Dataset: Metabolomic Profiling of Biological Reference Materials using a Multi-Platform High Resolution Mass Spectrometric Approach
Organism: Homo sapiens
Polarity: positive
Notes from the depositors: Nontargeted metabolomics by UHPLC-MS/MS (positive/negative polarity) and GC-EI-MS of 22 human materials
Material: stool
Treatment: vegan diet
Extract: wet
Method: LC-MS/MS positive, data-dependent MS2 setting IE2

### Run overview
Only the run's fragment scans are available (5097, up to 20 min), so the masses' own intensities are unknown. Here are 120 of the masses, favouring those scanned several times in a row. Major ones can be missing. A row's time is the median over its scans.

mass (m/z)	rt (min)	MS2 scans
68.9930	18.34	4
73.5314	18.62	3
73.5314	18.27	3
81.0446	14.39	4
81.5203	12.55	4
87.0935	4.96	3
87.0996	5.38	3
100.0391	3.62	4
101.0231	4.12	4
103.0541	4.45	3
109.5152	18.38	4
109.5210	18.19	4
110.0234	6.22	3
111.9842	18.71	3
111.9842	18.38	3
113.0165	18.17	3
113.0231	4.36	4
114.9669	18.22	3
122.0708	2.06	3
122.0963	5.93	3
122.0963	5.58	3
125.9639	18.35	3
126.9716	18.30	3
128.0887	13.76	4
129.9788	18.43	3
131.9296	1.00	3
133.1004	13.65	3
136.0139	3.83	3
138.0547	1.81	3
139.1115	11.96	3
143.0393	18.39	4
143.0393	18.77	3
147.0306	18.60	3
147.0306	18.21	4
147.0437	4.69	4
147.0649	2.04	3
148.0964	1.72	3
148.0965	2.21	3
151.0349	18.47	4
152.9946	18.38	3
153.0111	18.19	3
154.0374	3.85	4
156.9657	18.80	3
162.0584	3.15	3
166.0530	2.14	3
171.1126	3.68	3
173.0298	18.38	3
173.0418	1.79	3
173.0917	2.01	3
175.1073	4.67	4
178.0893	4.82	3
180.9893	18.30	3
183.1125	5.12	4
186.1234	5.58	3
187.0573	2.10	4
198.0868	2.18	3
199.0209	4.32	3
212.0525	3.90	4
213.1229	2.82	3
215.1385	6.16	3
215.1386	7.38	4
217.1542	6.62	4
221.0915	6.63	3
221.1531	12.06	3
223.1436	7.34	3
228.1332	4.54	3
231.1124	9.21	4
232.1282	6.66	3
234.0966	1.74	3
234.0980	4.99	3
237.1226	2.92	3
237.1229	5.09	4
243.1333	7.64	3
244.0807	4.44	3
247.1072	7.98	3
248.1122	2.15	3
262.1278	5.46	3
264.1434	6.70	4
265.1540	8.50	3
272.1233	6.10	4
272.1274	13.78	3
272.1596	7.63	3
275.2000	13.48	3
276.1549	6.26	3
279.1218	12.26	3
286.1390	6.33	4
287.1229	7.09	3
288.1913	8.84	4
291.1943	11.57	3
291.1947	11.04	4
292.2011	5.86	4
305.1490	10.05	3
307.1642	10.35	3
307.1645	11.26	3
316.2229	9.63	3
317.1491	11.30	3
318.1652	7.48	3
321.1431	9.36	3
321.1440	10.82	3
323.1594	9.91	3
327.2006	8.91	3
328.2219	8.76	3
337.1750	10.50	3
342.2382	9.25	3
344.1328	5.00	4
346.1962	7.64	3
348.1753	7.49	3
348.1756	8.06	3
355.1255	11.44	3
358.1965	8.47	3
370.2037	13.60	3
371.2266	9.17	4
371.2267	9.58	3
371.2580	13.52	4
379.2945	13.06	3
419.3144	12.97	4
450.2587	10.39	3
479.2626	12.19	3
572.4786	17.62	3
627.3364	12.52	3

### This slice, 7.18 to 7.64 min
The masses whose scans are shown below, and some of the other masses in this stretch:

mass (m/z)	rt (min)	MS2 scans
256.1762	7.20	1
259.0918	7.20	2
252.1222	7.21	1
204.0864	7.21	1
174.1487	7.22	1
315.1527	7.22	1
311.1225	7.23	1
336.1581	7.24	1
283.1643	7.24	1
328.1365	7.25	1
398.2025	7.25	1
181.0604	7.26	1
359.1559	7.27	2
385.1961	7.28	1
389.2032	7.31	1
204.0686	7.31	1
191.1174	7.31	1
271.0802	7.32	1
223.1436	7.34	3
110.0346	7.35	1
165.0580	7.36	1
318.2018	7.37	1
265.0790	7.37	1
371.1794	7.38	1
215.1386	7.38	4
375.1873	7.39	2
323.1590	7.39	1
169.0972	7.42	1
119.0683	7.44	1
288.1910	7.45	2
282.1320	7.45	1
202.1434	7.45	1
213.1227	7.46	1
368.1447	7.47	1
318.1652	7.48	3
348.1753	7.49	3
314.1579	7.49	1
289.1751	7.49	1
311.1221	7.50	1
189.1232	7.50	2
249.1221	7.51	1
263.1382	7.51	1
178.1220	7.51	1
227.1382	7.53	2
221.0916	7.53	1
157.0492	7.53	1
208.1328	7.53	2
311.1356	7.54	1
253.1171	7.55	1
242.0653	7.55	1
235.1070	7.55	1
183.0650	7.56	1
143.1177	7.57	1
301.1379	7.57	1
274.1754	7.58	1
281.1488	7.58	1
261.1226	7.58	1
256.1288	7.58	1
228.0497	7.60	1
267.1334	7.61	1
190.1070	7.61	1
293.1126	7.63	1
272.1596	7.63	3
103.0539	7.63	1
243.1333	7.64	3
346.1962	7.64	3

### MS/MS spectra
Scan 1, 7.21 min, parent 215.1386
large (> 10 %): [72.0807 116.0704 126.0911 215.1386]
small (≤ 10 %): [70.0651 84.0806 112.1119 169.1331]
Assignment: [M+H]+, C10H18N2O3, CC(C)C(N)C(=O)N1CCCC1C(=O)O, Valylproline [level 2].
Peaks:
- m/z 215.1386 C10H19N2O3+ (precursor)
- m/z 116.0704 C5H10NO2+ loss of C5H9NO
- m/z 84.0806 C5H10N+
- m/z 72.0807 C4H10N+ valine immonium
- m/z 70.0651 C4H8N+ pyrrolinium (proline/pyrrolidine immonium)

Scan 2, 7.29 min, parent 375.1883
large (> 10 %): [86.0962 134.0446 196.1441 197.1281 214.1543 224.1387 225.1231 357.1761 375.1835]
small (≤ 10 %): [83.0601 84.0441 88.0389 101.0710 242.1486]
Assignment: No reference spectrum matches. Formula: undetermined. By mass alone: 101.0710 C4H9N2O+, 88.0389 C3H6NO2+, 86.0962 C5H12N+, 84.0441 C4H6NO+, 83.0601 C4H7N2+.

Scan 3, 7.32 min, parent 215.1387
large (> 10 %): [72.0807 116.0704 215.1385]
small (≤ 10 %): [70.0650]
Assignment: Putatively Valylproline (C10H18N2O3, [M+H]+): CC(C)C(N)C(=O)N1CCCC1C(=O)O.
Peaks:
- m/z 215.1385 C10H19N2O3+ (precursor)
- m/z 116.0704 C5H10NO2+ loss of C5H9NO
- m/z 72.0807 C4H10N+ valine immonium
- m/z 70.0650 C4H8N+ pyrrolinium (proline/pyrrolidine immonium)

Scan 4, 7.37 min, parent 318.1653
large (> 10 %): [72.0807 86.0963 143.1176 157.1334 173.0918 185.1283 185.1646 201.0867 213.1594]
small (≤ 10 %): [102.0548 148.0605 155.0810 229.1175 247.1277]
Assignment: Ion C13H24N3O6+, likely [M+H]+ of C13H23N3O6; structure open.
Peaks:
- m/z 247.1277 C10H19N2O5+ loss of C3H5NO
- m/z 229.1175 C10H17N2O4+ loss of C3H7NO2
- m/z 213.1594 C11H21N2O2+
- m/z 201.0867 C8H13N2O4+
- m/z 185.1646 C10H21N2O+
- m/z 185.1283 C9H17N2O2+
- m/z 173.0918 C7H13N2O3+
- m/z 157.1334 C8H17N2O+
- m/z 155.0810 C7H11N2O2+
- m/z 148.0605 C5H10NO4+
- m/z 143.1176 C7H15N2O+
- m/z 102.0548 C4H8NO2+
- m/z 86.0963 C5H12N+
- m/z 72.0807 C4H10N+

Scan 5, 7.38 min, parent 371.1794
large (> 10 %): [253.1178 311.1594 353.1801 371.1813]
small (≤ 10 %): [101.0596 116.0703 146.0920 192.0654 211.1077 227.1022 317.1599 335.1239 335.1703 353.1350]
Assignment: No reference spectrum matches. Formula: undetermined. Losses from the precursor: C2H4O2 to 311.1594. By mass alone: 116.0703 C5H10NO2+, 101.0596 C5H9O2+.

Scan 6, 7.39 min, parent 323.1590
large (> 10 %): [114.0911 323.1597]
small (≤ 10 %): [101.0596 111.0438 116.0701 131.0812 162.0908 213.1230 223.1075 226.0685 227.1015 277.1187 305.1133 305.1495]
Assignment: Best ion formula, uncertain: C16H23N2O5+. The call may need more than this one scan.
Peaks:
- m/z 323.1597 C16H23N2O5+ (precursor)
- m/z 305.1495 C16H21N2O4+ loss of H2O
- m/z 277.1187 C14H17N2O4+ loss of C2H6O
- m/z 227.1015 C10H15N2O4+ loss of C6H8O
- m/z 223.1075 C11H15N2O3+
- m/z 213.1230 C10H17N2O3+
- m/z 162.0908 C10H12NO+
- m/z 131.0812 C5H11N2O2+
- m/z 116.0701 C5H10NO2+
- m/z 114.0911 C6H12NO+
- m/z 111.0438 C6H7O2+
- m/z 101.0596 C5H9O2+

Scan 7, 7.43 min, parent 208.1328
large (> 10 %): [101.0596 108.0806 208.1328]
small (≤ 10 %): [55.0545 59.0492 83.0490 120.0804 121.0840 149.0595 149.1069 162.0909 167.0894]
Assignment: The ion is C12H18NO2+.
Peaks:
- m/z 208.1328 C12H18NO2+ (precursor)
- m/z 162.0909 C10H12NO+ loss of C2H6O
- m/z 149.0595 C9H9O2+ loss of C3H9N
- m/z 108.0806 C7H10N+
- m/z 101.0596 C5H9O2+
- m/z 83.0490 C5H7O+
- m/z 55.0545 C4H7+

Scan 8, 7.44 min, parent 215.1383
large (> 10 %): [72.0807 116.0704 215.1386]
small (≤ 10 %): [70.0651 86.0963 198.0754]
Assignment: Valylproline, C10H18N2O3, [M+H]+, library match (level 2). SMILES CC(C)C(N)C(=O)N1CCCC1C(=O)O.
Peaks:
- m/z 215.1386 C10H19N2O3+ (precursor)
- m/z 116.0704 C5H10NO2+ loss of C5H9NO
- m/z 86.0963 C5H12N+
- m/z 72.0807 C4H10N+ valine immonium
- m/z 70.0651 C4H8N+ pyrrolinium (proline/pyrrolidine immonium)

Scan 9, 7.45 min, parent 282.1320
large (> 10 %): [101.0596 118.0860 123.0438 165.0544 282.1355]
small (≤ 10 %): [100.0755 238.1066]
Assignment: Best ion formula, uncertain: C14H20NO5+.
Peaks:
- m/z 282.1355 C14H20NO5+ (precursor)
- m/z 238.1066 C12H16NO4+ loss of C2H4O
- m/z 165.0544 C9H9O3+
- m/z 123.0438 C7H7O2+
- m/z 118.0860 C5H12NO2+
- m/z 101.0596 C5H9O2+
- m/z 100.0755 C5H10NO+

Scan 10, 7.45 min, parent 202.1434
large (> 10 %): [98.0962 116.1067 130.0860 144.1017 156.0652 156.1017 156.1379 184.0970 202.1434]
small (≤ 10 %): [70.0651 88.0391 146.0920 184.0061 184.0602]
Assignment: Ion C10H20NO3+, likely [M+H]+ of C10H19NO3; structure open.
Peaks:
- m/z 202.1434 C10H20NO3+ (precursor)
- m/z 156.1379 C9H18NO+ loss of CH2O2
- m/z 156.1017 C8H14NO2+ loss of C2H6O
- m/z 144.1017 C7H14NO2+ loss of C3H6O
- m/z 130.0860 C6H12NO2+ loss of C4H8O
- m/z 116.1067 C6H14NO+ loss of C4H6O2
- m/z 98.0962 C6H12N+
- m/z 88.0391 C3H6NO2+
- m/z 70.0651 C4H8N+
Chance of each structure for C10H19NO3 [M+H]+:
- CCC(C)C(NCCC(C)=O)C(=O)O (in silico) (0.05)
- CC(=O)CC(C)NC(C(=O)O)C(C)C (0.05)
- CC(=O)CCNC(CC(C)C)C(=O)O (in silico) (0.04)
- none of these (0.86)

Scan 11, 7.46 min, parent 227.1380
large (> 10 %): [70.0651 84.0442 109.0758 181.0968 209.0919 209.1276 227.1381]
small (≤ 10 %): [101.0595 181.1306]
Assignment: Ion C11H19N2O3+, likely [M+H]+ of C11H18N2O3; structure open.
Peaks:
- m/z 227.1381 C11H19N2O3+ (precursor)
- m/z 209.1276 C11H17N2O2+ loss of H2O
- m/z 181.0968 C9H13N2O2+ loss of C2H6O
- m/z 109.0758 C6H9N2+
- m/z 84.0442 C4H6NO+
- m/z 70.0651 C4H8N+

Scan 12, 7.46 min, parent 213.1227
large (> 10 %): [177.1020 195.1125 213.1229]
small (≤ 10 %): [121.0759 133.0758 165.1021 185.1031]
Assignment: Ion C10H17N2O3+, likely [M+H]+ of C10H16N2O3; structure open.
Peaks:
- m/z 213.1229 C10H17N2O3+ (precursor)
- m/z 195.1125 C10H15N2O2+ loss of H2O
- m/z 177.1020 C10H13N2O+ loss of 2 H2O
- m/z 165.1021 C9H13N2O+ loss of CH4O2
- m/z 133.0758 C8H9N2+
Chance of each structure for C10H16N2O3 [M+H]+:
- OCCc1cnc(CCO)c(CCO)n1 (in silico) (0.15)
- CC(O)c1nc(CCO)cnc1CCO (in silico) (0.03)
- none of these (0.82)

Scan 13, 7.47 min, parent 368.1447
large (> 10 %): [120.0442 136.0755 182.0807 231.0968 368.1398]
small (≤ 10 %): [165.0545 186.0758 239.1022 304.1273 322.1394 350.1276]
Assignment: Best ion formula, uncertain: C16H22N3O7+.
Peaks:
- m/z 322.1394 C15H20N3O5+ loss of CH2O2
- m/z 239.1022 C11H15N2O4+
- m/z 231.0968 C9H15N2O5+
- m/z 186.0758 C8H12NO4+
- m/z 182.0807 C9H12NO3+
- m/z 165.0545 C9H9O3+
- m/z 136.0755 C8H10NO+
- m/z 120.0442 C7H6NO+

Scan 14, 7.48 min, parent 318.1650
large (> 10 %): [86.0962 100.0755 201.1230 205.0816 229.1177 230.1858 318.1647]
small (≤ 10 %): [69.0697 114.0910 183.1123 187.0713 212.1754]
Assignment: Ion C13H24N3O6+, likely [M+H]+ of C13H23N3O6; structure open.
Peaks:
- m/z 318.1647 C13H24N3O6+ (precursor)
- m/z 230.1858 C11H24N3O2+ loss of C2O4
- m/z 229.1177 C10H17N2O4+ loss of C3H7NO2
- m/z 205.0816 C7H13N2O5+
- m/z 201.1230 C9H17N2O3+
- m/z 183.1123 C9H15N2O2+
- m/z 100.0755 C5H10NO+
- m/z 86.0962 C5H12N+
- m/z 69.0697 C5H9+
Chance of each structure for C13H23N3O6 [M+H]+:
- Ile-Asp-Ala, CCC(C)C(N)C(=O)NC(CC(=O)O)C(=O)NC(C)C(=O)O (0.43)
- Leu-Asp-Ala, CC(C)CC(N)C(=O)NC(CC(=O)O)C(=O)NC(C)C(=O)O (0.09)
- none of these (0.48)

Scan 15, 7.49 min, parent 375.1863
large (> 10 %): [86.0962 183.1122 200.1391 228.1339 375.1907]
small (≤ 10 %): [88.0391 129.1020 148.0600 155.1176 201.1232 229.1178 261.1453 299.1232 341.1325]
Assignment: Ion C15H27N4O7+, likely [M+H]+ of C15H26N4O7; structure open.
Peaks:
- m/z 375.1907 C15H27N4O7+ (precursor)
- m/z 299.1232 C13H19N2O6+ loss of C2H8N2O
- m/z 229.1178 C10H17N2O4+
- m/z 228.1339 C10H18N3O3+
- m/z 201.1232 C9H17N2O3+
- m/z 200.1391 C9H18N3O2+
- m/z 183.1122 C9H15N2O2+
- m/z 155.1176 C8H15N2O+
- m/z 148.0600 C5H10NO4+
- m/z 129.1020 C6H13N2O+
- m/z 86.0962 C5H12N+

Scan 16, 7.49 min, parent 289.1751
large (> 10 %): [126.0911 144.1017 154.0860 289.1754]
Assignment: Ion C13H25N2O5+, likely [M+H]+ of C13H24N2O5; structure open.
Peaks:
- m/z 289.1754 C13H25N2O5+ (precursor)
- m/z 154.0860 C8H12NO2+
- m/z 144.1017 C7H14NO2+
- m/z 126.0911 C7H12NO+

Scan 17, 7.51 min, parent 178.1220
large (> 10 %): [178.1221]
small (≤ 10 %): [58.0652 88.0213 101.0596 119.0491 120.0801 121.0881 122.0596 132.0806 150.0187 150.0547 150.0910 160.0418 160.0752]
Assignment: Ion C11H16NO+, likely [M+H]+ of C11H15NO; structure open.

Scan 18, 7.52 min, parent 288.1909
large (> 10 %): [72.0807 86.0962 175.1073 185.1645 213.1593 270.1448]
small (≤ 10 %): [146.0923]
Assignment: Ion C13H26N3O4+, likely [M+H]+ of C13H25N3O4; structure open. Class: Polypeptides.
Peaks:
- m/z 213.1593 C11H21N2O2+ loss of C2H5NO2
- m/z 185.1645 C10H21N2O+
- m/z 175.1073 C7H15N2O3+
- m/z 146.0923 C5H12N3O2+
- m/z 86.0962 C5H12N+
- m/z 72.0807 C4H10N+
Chance of each structure for C13H25N3O4 [M+H]+:
- Ile-Val-Gly, CCC(C)C(N)C(=O)NC(C(=O)NCC(=O)O)C(C)C (0.43)
- Val-Ile-Gly, CCC(C)C(NC(=O)C(N)C(C)C)C(=O)NCC(=O)O (0.04)
- none of these (0.53)

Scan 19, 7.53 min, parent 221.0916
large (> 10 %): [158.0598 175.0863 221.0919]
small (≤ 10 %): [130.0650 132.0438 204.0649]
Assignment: Ion C11H13N2O3+, likely [M+H]+ of C11H12N2O3; structure open.
Peaks:
- m/z 221.0919 C11H13N2O3+ (precursor)
- m/z 204.0649 C11H10NO3+ loss of NH3
- m/z 175.0863 C10H11N2O+ loss of CH2O2
- m/z 158.0598 C10H8NO+ loss of CH5NO2
- m/z 130.0650 C9H8N+ loss of C2H5NO3
Chance of each structure for C11H12N2O3 [M+H]+:
- Oxindolylalanine, NC(CC1C(=O)Nc2ccccc21)C(=O)O (0.59)
- O=C(O)C1CC2c3ccccc3NOC2N1 (0.04)
- 2-(3-amino-2-oxo-3,4-dihydro-1H-quinolin-4-yl)acetic acid, NC1C(=O)Nc2ccccc2C1CC(=O)O (0.04)
- O=C(O)C1CC2(O)c3ccccc3NC2N1 (0.03)
- none of these (0.30)

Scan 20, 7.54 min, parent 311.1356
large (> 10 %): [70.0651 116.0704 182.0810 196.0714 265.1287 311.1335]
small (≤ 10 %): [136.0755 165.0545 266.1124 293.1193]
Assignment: Ion C13H19N4O5+, likely [M+H]+ of C13H18N4O5; structure open.
Peaks:
- m/z 311.1335 C13H19N4O5+ (precursor)
- m/z 266.1124 C12H16N3O4+ loss of CH3NO
- m/z 265.1287 C12H17N4O3+ loss of CH2O2
- m/z 196.0714 C8H10N3O3+
- m/z 182.0810 C9H12NO3+
- m/z 165.0545 C9H9O3+
- m/z 136.0755 C8H10NO+
- m/z 116.0704 C5H10NO2+
- m/z 70.0651 C4H8N+

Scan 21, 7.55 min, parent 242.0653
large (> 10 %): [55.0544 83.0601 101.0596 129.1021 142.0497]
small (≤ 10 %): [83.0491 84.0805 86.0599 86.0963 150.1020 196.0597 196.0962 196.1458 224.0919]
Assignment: Best ion formula, uncertain: C10H12NO6+.
Peaks:
- m/z 196.0597 C9H10NO4+ loss of CH2O2
- m/z 142.0497 C6H8NO3+
- m/z 101.0596 C5H9O2+
- m/z 86.0599 C4H8NO+
- m/z 83.0491 C5H7O+
- m/z 55.0544 C4H7+

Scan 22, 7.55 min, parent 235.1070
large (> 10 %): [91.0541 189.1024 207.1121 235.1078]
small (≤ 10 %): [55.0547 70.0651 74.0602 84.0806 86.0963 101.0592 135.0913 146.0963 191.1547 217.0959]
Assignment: The ion is C12H15N2O3+.
Peaks:
- m/z 235.1078 C12H15N2O3+ (precursor)
- m/z 217.0959 C12H13N2O2+ loss of H2O
- m/z 207.1121 C11H15N2O2+ loss of CO
- m/z 189.1024 C11H13N2O+ loss of CH2O2
- m/z 146.0963 C10H12N+ loss of C2H3NO3
- m/z 135.0913 C8H11N2+
- m/z 101.0592 C5H9O2+
- m/z 91.0541 C7H7+
- m/z 84.0806 C5H10N+
- m/z 74.0602 C3H8NO+
- m/z 70.0651 C4H8N+
- m/z 55.0547 C4H7+

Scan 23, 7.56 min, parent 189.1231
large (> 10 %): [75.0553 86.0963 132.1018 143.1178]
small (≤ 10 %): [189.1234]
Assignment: Ion C8H17N2O3+, likely [M+H]+ of C8H16N2O3; structure open. Class: Carboxylic acids and derivatives.
Peaks:
- m/z 189.1234 C8H17N2O3+ (precursor)
- m/z 143.1178 C7H15N2O+ loss of CH2O2
- m/z 132.1018 C6H14NO2+ loss of C2H3NO
- m/z 86.0963 C5H12N+
- m/z 75.0553 C2H7N2O+
Chance of each structure for C8H16N2O3 [M+H]+:
- Gly-Ile, CCC(C)C(NC(=O)CN)C(=O)O (0.15)
- Gly-Leu, CC(C)CC(NC(=O)CN)C(=O)O (0.12)
- none of these (0.73)

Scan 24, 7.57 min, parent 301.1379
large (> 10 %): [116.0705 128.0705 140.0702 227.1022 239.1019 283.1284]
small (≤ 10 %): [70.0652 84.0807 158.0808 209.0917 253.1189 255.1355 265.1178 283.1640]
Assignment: Ion C13H21N2O6+, likely [M+H]+ of C13H20N2O6; structure open.
Peaks:
- m/z 283.1284 C13H19N2O5+ loss of H2O
- m/z 265.1178 C13H17N2O4+ loss of 2 H2O
- m/z 239.1019 C11H15N2O4+ loss of C2H6O2
- m/z 227.1022 C10H15N2O4+ loss of C3H6O2
- m/z 209.0917 C10H13N2O3+ loss of C3H8O3
- m/z 158.0808 C7H12NO3+
- m/z 140.0702 C7H10NO2+
- m/z 128.0705 C6H10NO2+
- m/z 116.0705 C5H10NO2+
- m/z 70.0652 C4H8N+
Chance of each structure for C13H20N2O6 [M+H]+:
- O=C(O)C1CCCN1C(=O)C1CCC(=O)N1CC(O)CO (in silico) (0.12)
- none of these (0.88)

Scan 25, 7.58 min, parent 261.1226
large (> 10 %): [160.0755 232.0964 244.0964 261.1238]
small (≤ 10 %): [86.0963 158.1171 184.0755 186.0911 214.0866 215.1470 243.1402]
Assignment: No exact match. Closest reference: Piperine, O=C(C=CC=Cc1ccc2c(c1)OCO2)N1CCCCC1 ([M+NH4]+ 303.1703), shifted by -42.0470 (-C3H6). Ion C14H17N2O3+, neutral C14H13NO3. Treat the relationship as a lead only.
Peaks:
- m/z 261.1238 C14H17N2O3+ (precursor)
- m/z 244.0964 C14H14NO3+ loss of NH3
- m/z 232.0964 C13H14NO3+ loss of CH3N
- m/z 214.0866 C13H12NO2+ loss of CH5NO
- m/z 186.0911 C12H12NO+ loss of C2H5NO2
- m/z 184.0755 C12H10NO+ loss of C2H7NO2
- m/z 160.0755 C10H10NO+

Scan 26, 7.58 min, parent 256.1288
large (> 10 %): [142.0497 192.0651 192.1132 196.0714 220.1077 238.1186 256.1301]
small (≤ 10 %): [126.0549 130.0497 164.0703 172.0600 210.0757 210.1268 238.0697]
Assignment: Ion C11H18N3O4+, likely [M+H]+ of C11H17N3O4; structure open.
Peaks:
- m/z 256.1301 C11H18N3O4+ (precursor)
- m/z 238.1186 C11H16N3O3+ loss of H2O
- m/z 220.1077 C11H14N3O2+ loss of 2 H2O
- m/z 210.0757 C10H12NO4+ loss of CH6N2
- m/z 196.0714 C8H10N3O3+ loss of C3H8O
- m/z 192.1132 C10H14N3O+ loss of CH2O2 + H2O
- m/z 192.0651 C10H10NO3+
- m/z 172.0600 C7H10NO4+ loss of C4H8N2
- m/z 164.0703 C9H10NO2+ loss of C2H8N2O2
- m/z 142.0497 C6H8NO3+
- m/z 130.0497 C5H8NO3+
- m/z 126.0549 C6H8NO2+

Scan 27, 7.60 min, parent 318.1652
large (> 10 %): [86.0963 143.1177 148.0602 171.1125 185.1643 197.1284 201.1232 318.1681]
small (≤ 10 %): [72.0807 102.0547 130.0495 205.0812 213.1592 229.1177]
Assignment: Ion C13H24N3O6+, likely [M+H]+ of C13H23N3O6; structure open.
Peaks:
- m/z 318.1681 C13H24N3O6+ (precursor)
- m/z 229.1177 C10H17N2O4+ loss of C3H7NO2
- m/z 213.1592 C11H21N2O2+
- m/z 205.0812 C7H13N2O5+
- m/z 201.1232 C9H17N2O3+
- m/z 197.1284 C10H17N2O2+
- m/z 185.1643 C10H21N2O+
- m/z 171.1125 C8H15N2O2+
- m/z 148.0602 C5H10NO4+
- m/z 143.1177 C7H15N2O+
- m/z 130.0495 C5H8NO3+
- m/z 102.0547 C4H8NO2+
- m/z 86.0963 C5H12N+
- m/z 72.0807 C4H10N+

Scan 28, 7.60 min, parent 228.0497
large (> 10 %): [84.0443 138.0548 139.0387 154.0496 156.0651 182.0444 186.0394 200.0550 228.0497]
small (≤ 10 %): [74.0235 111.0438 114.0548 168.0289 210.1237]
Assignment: The ion is C9H10NO6+. Class: Carboxylic acids and derivatives.
Peaks:
- m/z 228.0497 C9H10NO6+ (precursor)
- m/z 200.0550 C8H10NO5+ loss of CO
- m/z 186.0394 C7H8NO5+ loss of C2H2O
- m/z 182.0444 C8H8NO4+ loss of CH2O2
- m/z 168.0289 C7H6NO4+ loss of C2H4O2
- m/z 156.0651 C7H10NO3+ loss of C2O3
- m/z 154.0496 C7H8NO3+ loss of C2H2O3
- m/z 139.0387 C7H7O3+ loss of C2H3NO3
- m/z 138.0548 C7H8NO2+ loss of C2H2O4
- m/z 114.0548 C5H8NO2+
- m/z 111.0438 C6H7O2+
- m/z 84.0443 C4H6NO+
- m/z 74.0235 C2H4NO2+

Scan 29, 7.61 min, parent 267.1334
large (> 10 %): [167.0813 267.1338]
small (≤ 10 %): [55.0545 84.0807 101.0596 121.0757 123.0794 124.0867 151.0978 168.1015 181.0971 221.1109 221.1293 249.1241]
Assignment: The ion is C13H19N2O4+. This ion alone may not settle the call.
Peaks:
- m/z 267.1338 C13H19N2O4+ (precursor)
- m/z 181.0971 C9H13N2O2+ loss of C4H6O2
- m/z 168.1015 C9H14NO2+ loss of C4H5NO2
- m/z 167.0813 C8H11N2O2+
- m/z 123.0794 C8H11O+
- m/z 121.0757 C7H9N2+
- m/z 101.0596 C5H9O2+
- m/z 84.0807 C5H10N+
- m/z 55.0545 C4H7+

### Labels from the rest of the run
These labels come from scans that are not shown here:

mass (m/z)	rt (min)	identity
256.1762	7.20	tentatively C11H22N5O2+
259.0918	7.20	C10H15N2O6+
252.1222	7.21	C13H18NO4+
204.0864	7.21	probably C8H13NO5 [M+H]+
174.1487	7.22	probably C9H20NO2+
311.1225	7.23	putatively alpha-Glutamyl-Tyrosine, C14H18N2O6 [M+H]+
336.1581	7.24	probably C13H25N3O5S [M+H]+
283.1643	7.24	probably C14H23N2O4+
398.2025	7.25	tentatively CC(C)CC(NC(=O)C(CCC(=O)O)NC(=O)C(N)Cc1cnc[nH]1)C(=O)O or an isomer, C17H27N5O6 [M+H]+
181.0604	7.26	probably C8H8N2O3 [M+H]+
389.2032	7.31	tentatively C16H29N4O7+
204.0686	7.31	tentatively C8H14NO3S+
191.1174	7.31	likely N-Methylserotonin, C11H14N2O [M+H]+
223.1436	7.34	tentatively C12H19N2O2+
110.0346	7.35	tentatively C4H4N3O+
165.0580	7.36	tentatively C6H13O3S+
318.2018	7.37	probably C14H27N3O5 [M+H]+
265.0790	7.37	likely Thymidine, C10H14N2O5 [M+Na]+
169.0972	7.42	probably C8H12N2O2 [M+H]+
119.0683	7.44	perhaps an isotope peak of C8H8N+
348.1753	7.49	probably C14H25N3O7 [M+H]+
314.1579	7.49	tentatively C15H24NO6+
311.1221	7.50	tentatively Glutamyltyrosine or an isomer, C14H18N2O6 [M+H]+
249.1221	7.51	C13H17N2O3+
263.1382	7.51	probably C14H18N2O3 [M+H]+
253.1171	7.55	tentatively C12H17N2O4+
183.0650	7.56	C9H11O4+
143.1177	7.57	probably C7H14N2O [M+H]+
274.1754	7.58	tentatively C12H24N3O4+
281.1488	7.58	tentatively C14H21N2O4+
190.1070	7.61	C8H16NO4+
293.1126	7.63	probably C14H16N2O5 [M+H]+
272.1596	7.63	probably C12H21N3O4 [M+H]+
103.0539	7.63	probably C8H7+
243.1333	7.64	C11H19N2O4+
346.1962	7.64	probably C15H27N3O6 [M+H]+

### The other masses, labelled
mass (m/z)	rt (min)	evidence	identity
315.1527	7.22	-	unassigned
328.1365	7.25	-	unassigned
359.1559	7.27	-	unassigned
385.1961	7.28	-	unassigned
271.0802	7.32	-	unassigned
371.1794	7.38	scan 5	unassigned
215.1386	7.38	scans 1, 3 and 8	putatively Valylproline, C10H18N2O3 [M+H]+
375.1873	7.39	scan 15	probably C15H26N4O7 [M+H]+
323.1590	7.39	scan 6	tentatively C16H23N2O5+
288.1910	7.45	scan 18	probably C13H25N3O4 [M+H]+
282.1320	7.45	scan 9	tentatively C14H20NO5+
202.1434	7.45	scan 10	probably C10H19NO3 [M+H]+
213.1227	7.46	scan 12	probably C10H16N2O3 [M+H]+
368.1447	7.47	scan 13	tentatively C16H22N3O7+
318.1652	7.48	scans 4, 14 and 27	probably C13H23N3O6 [M+H]+
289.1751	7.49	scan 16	probably C13H24N2O5 [M+H]+
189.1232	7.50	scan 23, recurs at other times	probably C8H16N2O3 [M+H]+ (perhaps background, or a peak's tail)
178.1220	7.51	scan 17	probably C11H15NO [M+H]+
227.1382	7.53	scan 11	probably C11H18N2O3 [M+H]+
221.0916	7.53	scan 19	probably C11H12N2O3 [M+H]+
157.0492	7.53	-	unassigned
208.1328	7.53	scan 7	C12H18NO2+
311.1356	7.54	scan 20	probably C13H18N4O5 [M+H]+
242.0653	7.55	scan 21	tentatively C10H12NO6+
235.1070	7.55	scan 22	C12H15N2O3+
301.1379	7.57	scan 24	probably C13H20N2O6 [M+H]+
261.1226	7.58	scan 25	probably C14H13NO3 [M+NH4]+
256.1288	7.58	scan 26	probably C11H17N3O4 [M+H]+
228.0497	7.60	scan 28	C9H10NO6+
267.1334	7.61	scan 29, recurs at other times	probably C13H19N2O4+ (perhaps background, or a peak's tail)